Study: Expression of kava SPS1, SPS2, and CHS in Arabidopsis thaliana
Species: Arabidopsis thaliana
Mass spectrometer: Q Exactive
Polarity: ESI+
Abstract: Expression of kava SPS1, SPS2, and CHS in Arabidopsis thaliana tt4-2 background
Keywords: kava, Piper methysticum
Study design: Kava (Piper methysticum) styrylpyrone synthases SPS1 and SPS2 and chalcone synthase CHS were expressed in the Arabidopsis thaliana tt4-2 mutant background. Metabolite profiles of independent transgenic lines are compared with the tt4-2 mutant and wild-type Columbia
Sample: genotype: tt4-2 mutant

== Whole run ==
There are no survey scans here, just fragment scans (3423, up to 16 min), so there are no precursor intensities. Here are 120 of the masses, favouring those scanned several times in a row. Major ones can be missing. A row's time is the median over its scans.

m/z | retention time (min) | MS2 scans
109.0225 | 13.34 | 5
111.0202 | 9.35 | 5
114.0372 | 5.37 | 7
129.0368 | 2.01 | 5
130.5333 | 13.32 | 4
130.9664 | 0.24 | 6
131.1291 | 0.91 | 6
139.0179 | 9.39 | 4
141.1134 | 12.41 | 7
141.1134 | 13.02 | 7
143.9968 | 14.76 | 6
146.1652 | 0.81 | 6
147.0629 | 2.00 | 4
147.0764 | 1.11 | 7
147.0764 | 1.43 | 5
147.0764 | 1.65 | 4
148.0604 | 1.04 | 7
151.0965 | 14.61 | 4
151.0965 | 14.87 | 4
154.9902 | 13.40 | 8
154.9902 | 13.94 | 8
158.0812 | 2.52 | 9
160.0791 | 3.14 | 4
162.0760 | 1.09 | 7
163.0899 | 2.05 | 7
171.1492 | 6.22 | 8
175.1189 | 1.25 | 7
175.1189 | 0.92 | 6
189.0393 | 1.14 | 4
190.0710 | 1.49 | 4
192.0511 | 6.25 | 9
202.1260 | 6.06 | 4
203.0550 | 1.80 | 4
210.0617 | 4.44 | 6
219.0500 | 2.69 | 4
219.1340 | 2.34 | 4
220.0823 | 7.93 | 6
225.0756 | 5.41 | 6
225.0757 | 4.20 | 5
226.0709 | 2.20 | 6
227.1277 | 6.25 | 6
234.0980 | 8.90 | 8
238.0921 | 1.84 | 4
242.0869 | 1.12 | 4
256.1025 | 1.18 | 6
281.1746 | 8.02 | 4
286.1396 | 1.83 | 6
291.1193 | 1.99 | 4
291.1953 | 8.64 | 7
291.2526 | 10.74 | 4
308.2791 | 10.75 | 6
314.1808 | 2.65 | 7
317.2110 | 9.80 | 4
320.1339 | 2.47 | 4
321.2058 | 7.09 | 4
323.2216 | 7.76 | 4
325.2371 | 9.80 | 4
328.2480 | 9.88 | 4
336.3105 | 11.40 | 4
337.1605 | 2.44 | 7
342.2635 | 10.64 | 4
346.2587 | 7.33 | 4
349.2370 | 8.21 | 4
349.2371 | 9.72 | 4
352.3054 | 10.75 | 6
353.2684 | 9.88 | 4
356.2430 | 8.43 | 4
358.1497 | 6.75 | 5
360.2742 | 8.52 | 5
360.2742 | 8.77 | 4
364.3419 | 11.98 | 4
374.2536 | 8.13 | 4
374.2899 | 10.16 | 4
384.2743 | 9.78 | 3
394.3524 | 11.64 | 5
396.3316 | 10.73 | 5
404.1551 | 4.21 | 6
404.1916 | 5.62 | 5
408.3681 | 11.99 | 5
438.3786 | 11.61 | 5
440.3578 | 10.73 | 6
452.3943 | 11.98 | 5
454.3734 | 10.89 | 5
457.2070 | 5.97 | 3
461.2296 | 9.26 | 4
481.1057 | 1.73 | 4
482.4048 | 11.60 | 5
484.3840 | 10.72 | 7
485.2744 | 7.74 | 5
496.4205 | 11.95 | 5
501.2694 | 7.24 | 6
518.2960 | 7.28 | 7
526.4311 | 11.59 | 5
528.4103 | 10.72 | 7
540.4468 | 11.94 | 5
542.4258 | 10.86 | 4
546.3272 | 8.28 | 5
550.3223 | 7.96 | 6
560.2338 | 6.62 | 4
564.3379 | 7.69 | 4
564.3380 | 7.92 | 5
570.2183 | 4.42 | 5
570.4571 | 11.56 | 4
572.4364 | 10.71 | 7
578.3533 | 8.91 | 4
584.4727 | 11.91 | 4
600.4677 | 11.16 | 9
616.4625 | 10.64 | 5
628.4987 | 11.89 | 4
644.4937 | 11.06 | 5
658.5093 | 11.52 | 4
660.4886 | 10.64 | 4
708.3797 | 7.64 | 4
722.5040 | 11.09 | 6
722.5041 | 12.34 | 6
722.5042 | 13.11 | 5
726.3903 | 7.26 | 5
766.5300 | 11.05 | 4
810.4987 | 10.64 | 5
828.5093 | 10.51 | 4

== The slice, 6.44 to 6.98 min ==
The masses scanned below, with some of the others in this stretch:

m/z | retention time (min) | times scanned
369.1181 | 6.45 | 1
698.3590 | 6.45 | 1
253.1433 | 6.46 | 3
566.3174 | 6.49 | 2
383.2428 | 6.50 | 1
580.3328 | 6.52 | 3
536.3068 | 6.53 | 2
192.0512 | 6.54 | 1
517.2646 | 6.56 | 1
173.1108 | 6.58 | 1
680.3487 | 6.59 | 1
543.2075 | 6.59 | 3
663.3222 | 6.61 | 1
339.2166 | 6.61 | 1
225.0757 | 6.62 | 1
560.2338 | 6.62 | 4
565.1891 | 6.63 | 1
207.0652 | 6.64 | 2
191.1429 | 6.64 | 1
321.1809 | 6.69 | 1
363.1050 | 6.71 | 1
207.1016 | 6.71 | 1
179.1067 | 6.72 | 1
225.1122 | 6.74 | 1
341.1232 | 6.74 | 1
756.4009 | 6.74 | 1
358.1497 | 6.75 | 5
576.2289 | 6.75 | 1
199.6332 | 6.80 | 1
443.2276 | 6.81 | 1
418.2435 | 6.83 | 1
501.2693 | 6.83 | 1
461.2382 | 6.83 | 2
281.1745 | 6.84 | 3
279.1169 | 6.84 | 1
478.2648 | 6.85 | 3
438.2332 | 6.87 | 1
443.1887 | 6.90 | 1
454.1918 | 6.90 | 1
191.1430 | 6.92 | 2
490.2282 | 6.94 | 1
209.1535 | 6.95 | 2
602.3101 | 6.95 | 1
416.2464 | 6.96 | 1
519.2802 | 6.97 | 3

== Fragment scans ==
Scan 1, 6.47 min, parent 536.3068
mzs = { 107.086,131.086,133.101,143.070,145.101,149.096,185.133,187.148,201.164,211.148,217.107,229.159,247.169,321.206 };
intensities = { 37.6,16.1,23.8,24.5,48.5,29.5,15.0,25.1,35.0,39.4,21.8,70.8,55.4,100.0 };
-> Likely formula C25H42O11 ([M+NH4]+, ion C25H46NO11+).
Peaks:
  107.086 C8H11+
  131.086 C10H11+
  133.101 C10H13+
  143.070 C7H11O3+
  145.101 C11H13+
  149.096 C10H13O+
  185.133 C14H17+
  187.148 C14H19+
  201.164 C15H21+
  211.148 C16H19+
  217.107 C10H17O5+
  229.159 C16H21O+
  247.169 C16H23O2+

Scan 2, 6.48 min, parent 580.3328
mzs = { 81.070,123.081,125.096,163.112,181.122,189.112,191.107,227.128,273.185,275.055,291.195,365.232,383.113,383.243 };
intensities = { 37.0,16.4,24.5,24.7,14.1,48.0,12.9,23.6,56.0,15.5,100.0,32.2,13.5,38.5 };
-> Likely formula C27H46O12 ([M+NH4]+, ion C27H50NO12+).
Peaks:
  81.070 C6H9+
  123.081 C8H11O+
  125.096 C8H13O+
  163.112 C11H15O+
  181.122 C11H17O2+
  189.112 C9H17O4+
  191.107 C12H15O2+
  227.128 C12H19O4+
  273.185 C18H25O2+
  275.055 C14H11O6+
  291.195 C18H27O3+
  383.243 C21H35O6+

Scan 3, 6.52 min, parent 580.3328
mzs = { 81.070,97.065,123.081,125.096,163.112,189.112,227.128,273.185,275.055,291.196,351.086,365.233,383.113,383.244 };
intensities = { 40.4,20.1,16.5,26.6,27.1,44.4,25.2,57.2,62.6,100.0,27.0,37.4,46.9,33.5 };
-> Likely formula C27H46O12 ([M+NH4]+, ion C27H50NO12+).
Peaks:
  81.070 C6H9+
  97.065 C6H9O+
  123.081 C8H11O+
  125.096 C8H13O+
  163.112 C11H15O+
  189.112 C9H17O4+
  227.128 C12H19O4+
  273.185 C18H25O2+
  275.055 C14H11O6+
  291.196 C18H27O3+
  383.244 C21H35O6+

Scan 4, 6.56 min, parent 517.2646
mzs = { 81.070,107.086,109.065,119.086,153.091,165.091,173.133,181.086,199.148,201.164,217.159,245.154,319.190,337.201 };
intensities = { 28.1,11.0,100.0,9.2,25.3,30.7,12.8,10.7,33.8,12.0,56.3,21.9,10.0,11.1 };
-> Likely formula C25H40O11 ([M+H]+, ion C25H41O11+).
Peaks:
  81.070 C6H9+
  107.086 C8H11+
  109.065 C7H9O+
  119.086 C9H11+
  153.091 C9H13O2+
  165.091 C10H13O2+
  173.133 C13H17+
  181.086 C10H13O3+
  199.148 C15H19+
  201.164 C15H21+
  217.159 C15H21O+
  245.154 C16H21O2+
  319.190 C19H27O4+
  337.201 C19H29O5+

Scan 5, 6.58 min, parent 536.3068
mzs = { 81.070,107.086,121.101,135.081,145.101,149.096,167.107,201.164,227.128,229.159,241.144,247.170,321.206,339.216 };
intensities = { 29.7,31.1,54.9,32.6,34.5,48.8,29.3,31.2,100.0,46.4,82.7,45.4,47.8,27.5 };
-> Likely formula C25H42O11 ([M+NH4]+, ion C25H46NO11+).
Peaks:
  81.070 C6H9+
  107.086 C8H11+
  121.101 C9H13+
  135.081 C9H11O+
  145.101 C11H13+
  149.096 C10H13O+
  167.107 C10H15O2+
  201.164 C15H21+
  227.128 C12H19O4+
  229.159 C16H21O+
  241.144 C13H21O4+
  247.170 C16H23O2+
  339.216 C19H31O5+

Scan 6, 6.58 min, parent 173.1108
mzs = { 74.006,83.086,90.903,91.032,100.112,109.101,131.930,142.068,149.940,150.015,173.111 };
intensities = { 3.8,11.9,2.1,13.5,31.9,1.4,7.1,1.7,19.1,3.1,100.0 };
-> Likely formula C8H16N2S ([M+H]+, ion C8H17N2S+). Likely class: Thioureas.
Peaks:
  74.006 C2H4NS+
  83.086 C6H11+
  91.032 C2H7N2S+
  100.112 C6H14N+
  109.101 C8H13+
  142.068 C7H12NS+
  173.111 precursor
Possible structures for C8H16N2S [M+H]+ (probability):
  0.44 1-cyclohexyl-3-methylthiourea, CNC(=S)NC1CCCCC1
  0.56 other

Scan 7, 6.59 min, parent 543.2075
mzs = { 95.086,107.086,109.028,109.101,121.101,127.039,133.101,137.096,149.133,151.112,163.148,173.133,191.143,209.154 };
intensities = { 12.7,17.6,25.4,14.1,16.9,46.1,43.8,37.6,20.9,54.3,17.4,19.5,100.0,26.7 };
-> Ion formula C25H35O13+; adduct and structure open.
Peaks:
  95.086 C7H11+
  107.086 C8H11+
  109.028 C6H5O2+
  109.101 C8H13+
  121.101 C9H13+
  127.039 C6H7O3+
  133.101 C10H13+
  137.096 C9H13O+
  149.133 C11H17+
  151.112 C10H15O+
  163.148 C12H19+
  173.133 C13H17+
  191.143 C13H19O+
  209.154 C13H21O2+

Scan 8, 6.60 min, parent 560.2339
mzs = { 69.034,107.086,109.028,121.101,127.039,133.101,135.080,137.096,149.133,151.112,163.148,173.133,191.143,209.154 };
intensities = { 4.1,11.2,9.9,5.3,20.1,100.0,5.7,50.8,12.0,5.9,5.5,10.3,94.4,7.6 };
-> Likely formula C25H34O13 ([M+NH4]+, ion C25H38NO13+).
Peaks:
  69.034 C4H5O+
  107.086 C8H11+
  109.028 C6H5O2+
  121.101 C9H13+
  127.039 C6H7O3+
  133.101 C10H13+
  135.080 C9H11O+
  137.096 C9H13O+
  149.133 C11H17+
  151.112 C10H15O+
  163.148 C12H19+
  173.133 C13H17+
  191.143 C13H19O+
  209.154 C13H21O2+
Possible structures for C25H34O13 [M+NH4]+ (probability):
  0.11 CC1=CC(=O)CC(C)(C)C1C=CC(C)OC1OC(COC(=O)CC(=O)O)C(O)C(OC(=O)CC(=O)O)C1O (in silico)
  0.89 other

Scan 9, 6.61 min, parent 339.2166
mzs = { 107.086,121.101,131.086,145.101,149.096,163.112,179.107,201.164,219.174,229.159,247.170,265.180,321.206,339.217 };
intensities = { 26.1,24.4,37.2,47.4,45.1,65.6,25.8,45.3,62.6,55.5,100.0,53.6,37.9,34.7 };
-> Ion formula C19H31O5+; adduct and structure open.
Peaks:
  107.086 C8H11+
  121.101 C9H13+
  131.086 C10H11+
  145.101 C11H13+
  149.096 C10H13O+
  163.112 C11H15O+
  179.107 C11H15O2+
  201.164 C15H21+
  219.174 C15H23O+
  229.159 C16H21O+
  247.170 C16H23O2+
  265.180 C16H25O3+
  321.206 C19H29O4+
  339.217 precursor

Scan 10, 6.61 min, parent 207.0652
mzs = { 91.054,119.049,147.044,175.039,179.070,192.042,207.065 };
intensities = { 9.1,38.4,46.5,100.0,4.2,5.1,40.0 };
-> Ion formula C11H11O4+; adduct and structure open.
Peaks:
  91.054 C7H7+
  119.049 C8H7O+
  147.044 C9H7O2+
  175.039 C10H7O3+
  179.070 C10H11O3+
  207.065 precursor

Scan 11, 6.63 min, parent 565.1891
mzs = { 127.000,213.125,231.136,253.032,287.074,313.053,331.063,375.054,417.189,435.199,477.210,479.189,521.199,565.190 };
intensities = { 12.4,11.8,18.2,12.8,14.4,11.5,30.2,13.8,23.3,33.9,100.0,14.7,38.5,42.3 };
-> Elutes with scan 8, and the two masses fit one molecule, C25H34O13, as [M+NH4]+ there and [M+Na]+ here. That would make the ion C25H34NaO13+.
Peaks:
  127.000 C3H4NaO4+
  213.125 C13H18NaO+
  231.136 C13H20NaO2+
  253.032 C9H10NaO7+
  287.074 C10H16NaO8+
  313.053 C11H14NaO9+
  331.063 C11H16NaO10+
  375.054 C12H16NaO12+
  417.189 C21H30NaO7+
  435.199 C21H32NaO8+
  477.210 C23H34NaO9+
  479.189 C22H32NaO10+
  521.199 C24H34NaO11+
  565.190 precursor
Possible structures for C25H34O13 [M+Na]+ (probability):
  0.13 CC1=CC(=O)CC(C)(C)C1C=CC(C)OC1OC(COC(=O)CC(=O)O)C(O)C(OC(=O)CC(=O)O)C1O (in silico)
  0.87 other

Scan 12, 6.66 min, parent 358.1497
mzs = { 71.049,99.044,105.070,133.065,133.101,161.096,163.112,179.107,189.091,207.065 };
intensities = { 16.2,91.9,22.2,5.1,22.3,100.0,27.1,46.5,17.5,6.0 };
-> Likely formula C16H20O8 ([M+NH4]+, ion C16H24NO8+).
Peaks:
  71.049 C4H7O+
  99.044 C5H7O2+
  105.070 C8H9+
  133.065 C9H9O+
  133.101 C10H13+
  161.096 C11H13O+
  163.112 C11H15O+
  179.107 C11H15O2+
  189.091 C12H13O2+
  207.065 C11H11O4+

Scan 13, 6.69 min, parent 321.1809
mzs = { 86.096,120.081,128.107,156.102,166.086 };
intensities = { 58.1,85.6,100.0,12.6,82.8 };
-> Likely formula C17H24N2O4 ([M+H]+, ion C17H25N2O4+). Likely class: Carboxylic acids and derivatives.
Peaks:
  86.096 C5H12N+
  120.081 C8H10N+
  128.107 C7H14NO+
  156.102 C8H14NO2+
  166.086 C9H12NO2+
Possible structures for C17H24N2O4 [M+H]+ (probability):
  0.20 CC(=O)NC(CC(C)C)C(=O)NC(Cc1ccccc1)C(=O)O
  0.16 CCC(C)C(NC(C)=O)C(=O)NC(Cc1ccccc1)C(=O)O (in silico)
  0.64 other

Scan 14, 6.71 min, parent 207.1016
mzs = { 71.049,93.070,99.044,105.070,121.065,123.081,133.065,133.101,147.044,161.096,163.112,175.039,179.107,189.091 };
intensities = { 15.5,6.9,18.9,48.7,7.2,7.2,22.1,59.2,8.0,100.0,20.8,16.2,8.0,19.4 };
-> Ion formula C12H15O3+; adduct and structure open.
Peaks:
  71.049 C4H7O+
  93.070 C7H9+
  99.044 C5H7O2+
  105.070 C8H9+
  121.065 C8H9O+
  123.081 C8H11O+
  133.065 C9H9O+
  133.101 C10H13+
  147.044 C9H7O2+
  161.096 C11H13O+
  163.112 C11H15O+
  179.107 C11H15O2+
  189.091 C12H13O2+

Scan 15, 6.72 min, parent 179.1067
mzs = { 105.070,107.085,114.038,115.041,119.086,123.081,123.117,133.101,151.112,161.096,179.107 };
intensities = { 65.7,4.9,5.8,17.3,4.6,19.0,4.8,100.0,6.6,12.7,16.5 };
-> Ion formula C11H15O2+; adduct and structure open.
Peaks:
  105.070 C8H9+
  107.085 C8H11+
  119.086 C9H11+
  123.081 C8H11O+
  123.117 C9H15+
  133.101 C10H13+
  151.112 C10H15O+
  161.096 C11H13O+
  179.107 precursor

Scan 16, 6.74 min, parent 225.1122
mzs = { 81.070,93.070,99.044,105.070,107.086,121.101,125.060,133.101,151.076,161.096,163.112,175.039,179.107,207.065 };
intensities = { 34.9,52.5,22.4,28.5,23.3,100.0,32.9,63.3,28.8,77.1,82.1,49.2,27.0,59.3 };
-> Likely formula C12H16O4 ([M+H]+, ion C12H17O4+).
Peaks:
  81.070 C6H9+
  93.070 C7H9+
  99.044 C5H7O2+
  105.070 C8H9+
  107.086 C8H11+
  121.101 C9H13+
  125.060 C7H9O2+
  133.101 C10H13+
  151.076 C9H11O2+
  161.096 C11H13O+
  163.112 C11H15O+
  179.107 C11H15O2+

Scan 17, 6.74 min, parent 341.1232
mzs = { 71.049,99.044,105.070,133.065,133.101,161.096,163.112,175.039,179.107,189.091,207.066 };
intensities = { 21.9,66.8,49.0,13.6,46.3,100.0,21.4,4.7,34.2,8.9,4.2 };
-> Elutes with scan 12, and together they fit one molecule, C16H20O8, as [M+NH4]+ there and [M+H]+ here. The ion is then C16H21O8+.
Peaks:
  71.049 C4H7O+
  99.044 C5H7O2+
  105.070 C8H9+
  133.065 C9H9O+
  133.101 C10H13+
  161.096 C11H13O+
  163.112 C11H15O+
  175.039 C10H7O3+
  179.107 C11H15O2+
  189.091 C12H13O2+
  207.066 C11H11O4+

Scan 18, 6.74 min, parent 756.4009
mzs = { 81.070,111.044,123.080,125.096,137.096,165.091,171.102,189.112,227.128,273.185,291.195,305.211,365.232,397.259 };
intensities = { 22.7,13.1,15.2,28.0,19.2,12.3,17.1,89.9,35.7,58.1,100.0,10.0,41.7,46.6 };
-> Ranked ion formulas (unconfirmed): C34H62NO17+ 0.84. Top candidate: [M+NH4]+ of C34H58O17. Under C34H62NO17+: fragments: 397.259 C22H37O6+, 365.232 C21H33O5+, 305.211 C19H29O3+, 291.195 C18H27O3+, 273.185 C18H25O2+, 227.128 C12H19O4+, 189.112 C9H17O4+, 171.102 C9H15O3+, 165.091 C10H13O2+, 137.096 C9H13O+, 125.096 C8H13O+, 123.080 C8H11O+, 111.044 C6H7O2+, 81.070 C6H9+.

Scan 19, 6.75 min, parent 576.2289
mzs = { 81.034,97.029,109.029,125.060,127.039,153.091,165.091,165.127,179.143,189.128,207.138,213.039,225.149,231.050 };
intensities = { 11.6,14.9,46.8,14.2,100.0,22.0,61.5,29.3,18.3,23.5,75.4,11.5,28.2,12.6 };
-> Likely formula C25H34O14 ([M+NH4]+, ion C25H38NO14+).
Peaks:
  81.034 C5H5O+
  97.029 C5H5O2+
  109.029 C6H5O2+
  125.060 C7H9O2+
  127.039 C6H7O3+
  153.091 C9H13O2+
  165.091 C10H13O2+
  165.127 C11H17O+
  179.143 C12H19O+
  189.128 C13H17O+
  207.138 C13H19O2+
  213.039 C9H9O6+
  225.149 C13H21O3+
  231.050 C9H11O7+

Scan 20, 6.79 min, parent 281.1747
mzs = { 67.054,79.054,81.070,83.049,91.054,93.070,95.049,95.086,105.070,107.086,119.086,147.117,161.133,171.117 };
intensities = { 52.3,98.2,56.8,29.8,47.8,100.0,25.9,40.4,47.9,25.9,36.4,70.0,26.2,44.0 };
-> Ion formula C16H25O4+; adduct and structure open.
Peaks:
  67.054 C5H7+
  79.054 C6H7+
  81.070 C6H9+
  83.049 C5H7O+
  91.054 C7H7+
  93.070 C7H9+
  95.049 C6H7O+
  95.086 C7H11+
  105.070 C8H9+
  107.086 C8H11+
  119.086 C9H11+
  147.117 C11H15+
  161.133 C12H17+
  171.117 C13H15+

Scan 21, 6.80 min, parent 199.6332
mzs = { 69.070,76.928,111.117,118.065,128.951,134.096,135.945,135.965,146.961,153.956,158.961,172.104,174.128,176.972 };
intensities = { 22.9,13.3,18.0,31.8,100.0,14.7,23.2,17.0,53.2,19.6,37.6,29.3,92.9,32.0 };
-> Unassigned.

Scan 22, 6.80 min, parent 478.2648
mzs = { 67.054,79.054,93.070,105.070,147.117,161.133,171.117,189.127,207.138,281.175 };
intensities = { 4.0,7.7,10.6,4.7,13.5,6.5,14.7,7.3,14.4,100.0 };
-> Likely formula C22H36O10 ([M+NH4]+, ion C22H40NO10+).
Peaks:
  67.054 C5H7+
  79.054 C6H7+
  93.070 C7H9+
  105.070 C8H9+
  147.117 C11H15+
  161.133 C12H17+
  171.117 C13H15+
  189.127 C13H17O+
  207.138 C13H19O2+
  281.175 C16H25O4+

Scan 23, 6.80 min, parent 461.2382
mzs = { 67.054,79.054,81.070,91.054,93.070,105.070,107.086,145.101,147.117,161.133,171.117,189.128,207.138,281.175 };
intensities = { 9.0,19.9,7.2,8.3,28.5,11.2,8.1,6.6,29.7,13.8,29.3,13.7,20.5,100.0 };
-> Appears at about the same time as scan 22, and the two masses fit one molecule, C22H36O10, as [M+NH4]+ there and [M+H]+ here. So this ion is probably C22H37O10+.
Peaks:
  67.054 C5H7+
  79.054 C6H7+
  81.070 C6H9+
  91.054 C7H7+
  93.070 C7H9+
  105.070 C8H9+
  107.086 C8H11+
  145.101 C11H13+
  147.117 C11H15+
  161.133 C12H17+
  171.117 C13H15+
  189.128 C13H17O+
  207.138 C13H19O2+
  281.175 C16H25O4+

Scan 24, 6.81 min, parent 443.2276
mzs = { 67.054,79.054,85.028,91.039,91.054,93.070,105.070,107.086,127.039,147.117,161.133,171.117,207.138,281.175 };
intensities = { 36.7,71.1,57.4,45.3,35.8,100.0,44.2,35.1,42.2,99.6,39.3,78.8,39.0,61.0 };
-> Ion formula C22H35O9+; adduct and structure open.
Peaks:
  67.054 C5H7+
  79.054 C6H7+
  85.028 C4H5O2+
  91.039 C3H7O3+
  91.054 C7H7+
  93.070 C7H9+
  105.070 C8H9+
  107.086 C8H11+
  127.039 C6H7O3+
  147.117 C11H15+
  161.133 C12H17+
  171.117 C13H15+
  207.138 C13H19O2+
  281.175 C16H25O4+

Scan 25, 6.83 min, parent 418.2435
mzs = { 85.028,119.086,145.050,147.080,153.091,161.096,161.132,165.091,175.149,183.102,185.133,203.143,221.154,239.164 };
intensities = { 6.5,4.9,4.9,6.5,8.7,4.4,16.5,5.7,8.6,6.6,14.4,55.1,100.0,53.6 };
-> Likely formula C20H32O8 ([M+NH4]+, ion C20H36NO8+).
Peaks:
  85.028 C4H5O2+
  119.086 C9H11+
  145.050 C6H9O4+
  147.080 C10H11O+
  153.091 C9H13O2+
  161.096 C11H13O+
  161.132 C12H17+
  165.091 C10H13O2+
  175.149 C13H19+
  183.102 C10H15O3+
  185.133 C14H17+
  203.143 C14H19O+
  221.154 C14H21O2+
  239.164 C14H23O3+

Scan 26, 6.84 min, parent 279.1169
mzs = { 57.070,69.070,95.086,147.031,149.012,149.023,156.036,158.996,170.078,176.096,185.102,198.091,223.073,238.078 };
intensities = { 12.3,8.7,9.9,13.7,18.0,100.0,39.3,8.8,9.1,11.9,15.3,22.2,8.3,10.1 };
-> Small ions: 95.086 C7H11+, 69.070 C5H9+, 57.070 C4H9+.

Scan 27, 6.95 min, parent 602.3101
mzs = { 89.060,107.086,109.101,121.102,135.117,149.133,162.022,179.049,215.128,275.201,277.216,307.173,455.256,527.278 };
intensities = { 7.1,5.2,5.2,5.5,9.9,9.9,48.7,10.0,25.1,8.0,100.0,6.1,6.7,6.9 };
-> Best ion formula, uncertain: C28H48N3O9S+. The call may need more than this one scan.
Peaks:
  89.060 C4H9O2+
  107.086 C8H11+
  109.101 C8H13+
  121.102 C9H13+
  135.117 C10H15+
  149.133 C11H17+
  162.022 C5H8NO3S+
  215.128 C11H19O4+
  275.201 C18H27O2+
  277.216 C18H29O2+
  307.173 C18H27O2S+
  527.278 C26H43N2O7S+

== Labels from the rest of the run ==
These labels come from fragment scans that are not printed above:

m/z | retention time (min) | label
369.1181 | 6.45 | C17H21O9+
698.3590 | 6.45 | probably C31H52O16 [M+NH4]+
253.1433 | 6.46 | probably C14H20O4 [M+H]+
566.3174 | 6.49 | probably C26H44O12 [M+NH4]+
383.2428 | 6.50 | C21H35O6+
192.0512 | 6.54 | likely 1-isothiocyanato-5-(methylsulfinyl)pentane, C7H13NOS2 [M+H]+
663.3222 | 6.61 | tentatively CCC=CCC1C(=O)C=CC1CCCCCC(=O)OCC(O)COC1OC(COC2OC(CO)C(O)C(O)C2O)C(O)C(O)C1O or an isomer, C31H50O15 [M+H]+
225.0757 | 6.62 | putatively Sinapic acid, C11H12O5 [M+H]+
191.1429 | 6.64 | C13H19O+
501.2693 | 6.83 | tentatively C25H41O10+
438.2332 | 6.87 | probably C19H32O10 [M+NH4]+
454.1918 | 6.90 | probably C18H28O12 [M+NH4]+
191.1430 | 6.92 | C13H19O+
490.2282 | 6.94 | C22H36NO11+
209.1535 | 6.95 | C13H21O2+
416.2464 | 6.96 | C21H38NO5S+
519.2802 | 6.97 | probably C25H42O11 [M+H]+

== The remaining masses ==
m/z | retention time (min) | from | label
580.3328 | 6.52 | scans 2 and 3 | probably C27H46O12 [M+NH4]+
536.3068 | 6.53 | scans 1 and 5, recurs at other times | probably C25H42O11 [M+NH4]+ (perhaps background, or a peak's tail)
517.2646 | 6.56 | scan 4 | probably C25H40O11 [M+H]+
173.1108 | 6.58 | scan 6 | probably C8H16N2S [M+H]+
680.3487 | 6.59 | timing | probably [M+NH4]+ of the molecule that gives 663.3222 (C31H50O15)
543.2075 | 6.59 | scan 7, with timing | probably [M+H]+ of the molecule that gives 560.2338 (C25H34O13)
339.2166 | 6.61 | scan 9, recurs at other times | C19H31O5+ (perhaps background, or a peak's tail)
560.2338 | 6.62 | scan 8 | probably C25H34O13 [M+NH4]+
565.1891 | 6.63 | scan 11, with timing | probably [M+Na]+ of the molecule that gives 560.2338 (C25H34O13)
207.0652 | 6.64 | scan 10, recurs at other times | C11H11O4+ (perhaps background, or a peak's tail)
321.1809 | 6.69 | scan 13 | probably C17H24N2O4 [M+H]+
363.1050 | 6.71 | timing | probably [M+Na]+ of the molecule that gives 358.1497 (C16H20O8)
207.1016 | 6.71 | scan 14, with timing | probably [M+H-H2O]+ of the molecule that gives 225.1122 (C12H16O4)
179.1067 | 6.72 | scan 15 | C11H15O2+
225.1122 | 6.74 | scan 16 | probably C12H16O4 [M+H]+
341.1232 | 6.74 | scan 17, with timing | probably [M+H]+ of the molecule that gives 358.1497 (C16H20O8)
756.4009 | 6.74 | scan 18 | not assigned
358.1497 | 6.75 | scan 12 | probably C16H20O8 [M+NH4]+
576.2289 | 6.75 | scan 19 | probably C25H34O14 [M+NH4]+
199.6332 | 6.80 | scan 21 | not assigned
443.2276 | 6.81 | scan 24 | C22H35O9+
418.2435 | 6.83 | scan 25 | probably C20H32O8 [M+NH4]+
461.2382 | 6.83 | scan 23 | probably C22H36O10 [M+H]+
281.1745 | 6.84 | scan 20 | C16H25O4+
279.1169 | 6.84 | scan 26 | not assigned
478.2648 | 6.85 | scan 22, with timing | probably [M+NH4]+ of the molecule that gives 461.2382 (C22H36O10)
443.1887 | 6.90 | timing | probably [M+Na]+ of the molecule that gives 438.2332 (C19H32O10)
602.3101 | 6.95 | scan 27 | tentatively C28H48N3O9S+

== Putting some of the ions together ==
- At 6.61 min, 2 masses probably come from one molecule, tentatively CCC=CCC1C(=O)C=CC1CCCCCC(=O)OCC(O)COC1OC(COC2OC(CO)C(O)C(O)C2O)C(O)C(O)C1O or an isomer (C31H50O15): 663.3222 [M+H]+ and 680.3487 [M+NH4]+.
- At 6.62 min, 3 masses probably come from one molecule, C25H34O13: 560.2338 [M+NH4]+, 543.2075 [M+H]+ and 565.1891 [M+Na]+.
- At 6.74 min, 2 masses probably come from one molecule, C12H16O4: 225.1122 [M+H]+ and 207.1016 [M+H-H2O]+.
- At 6.75 min, 3 masses probably come from one molecule, C16H20O8: 358.1497 [M+NH4]+, 341.1232 [M+H]+ and 363.1050 [M+Na]+.
- At 6.83 min, 2 masses probably come from one molecule, C22H36O10: 461.2382 [M+H]+ and 478.2648 [M+NH4]+.
- At 6.87 min, 2 masses probably come from one molecule, C19H32O10: 438.2332 [M+NH4]+ and 443.1887 [M+Na]+.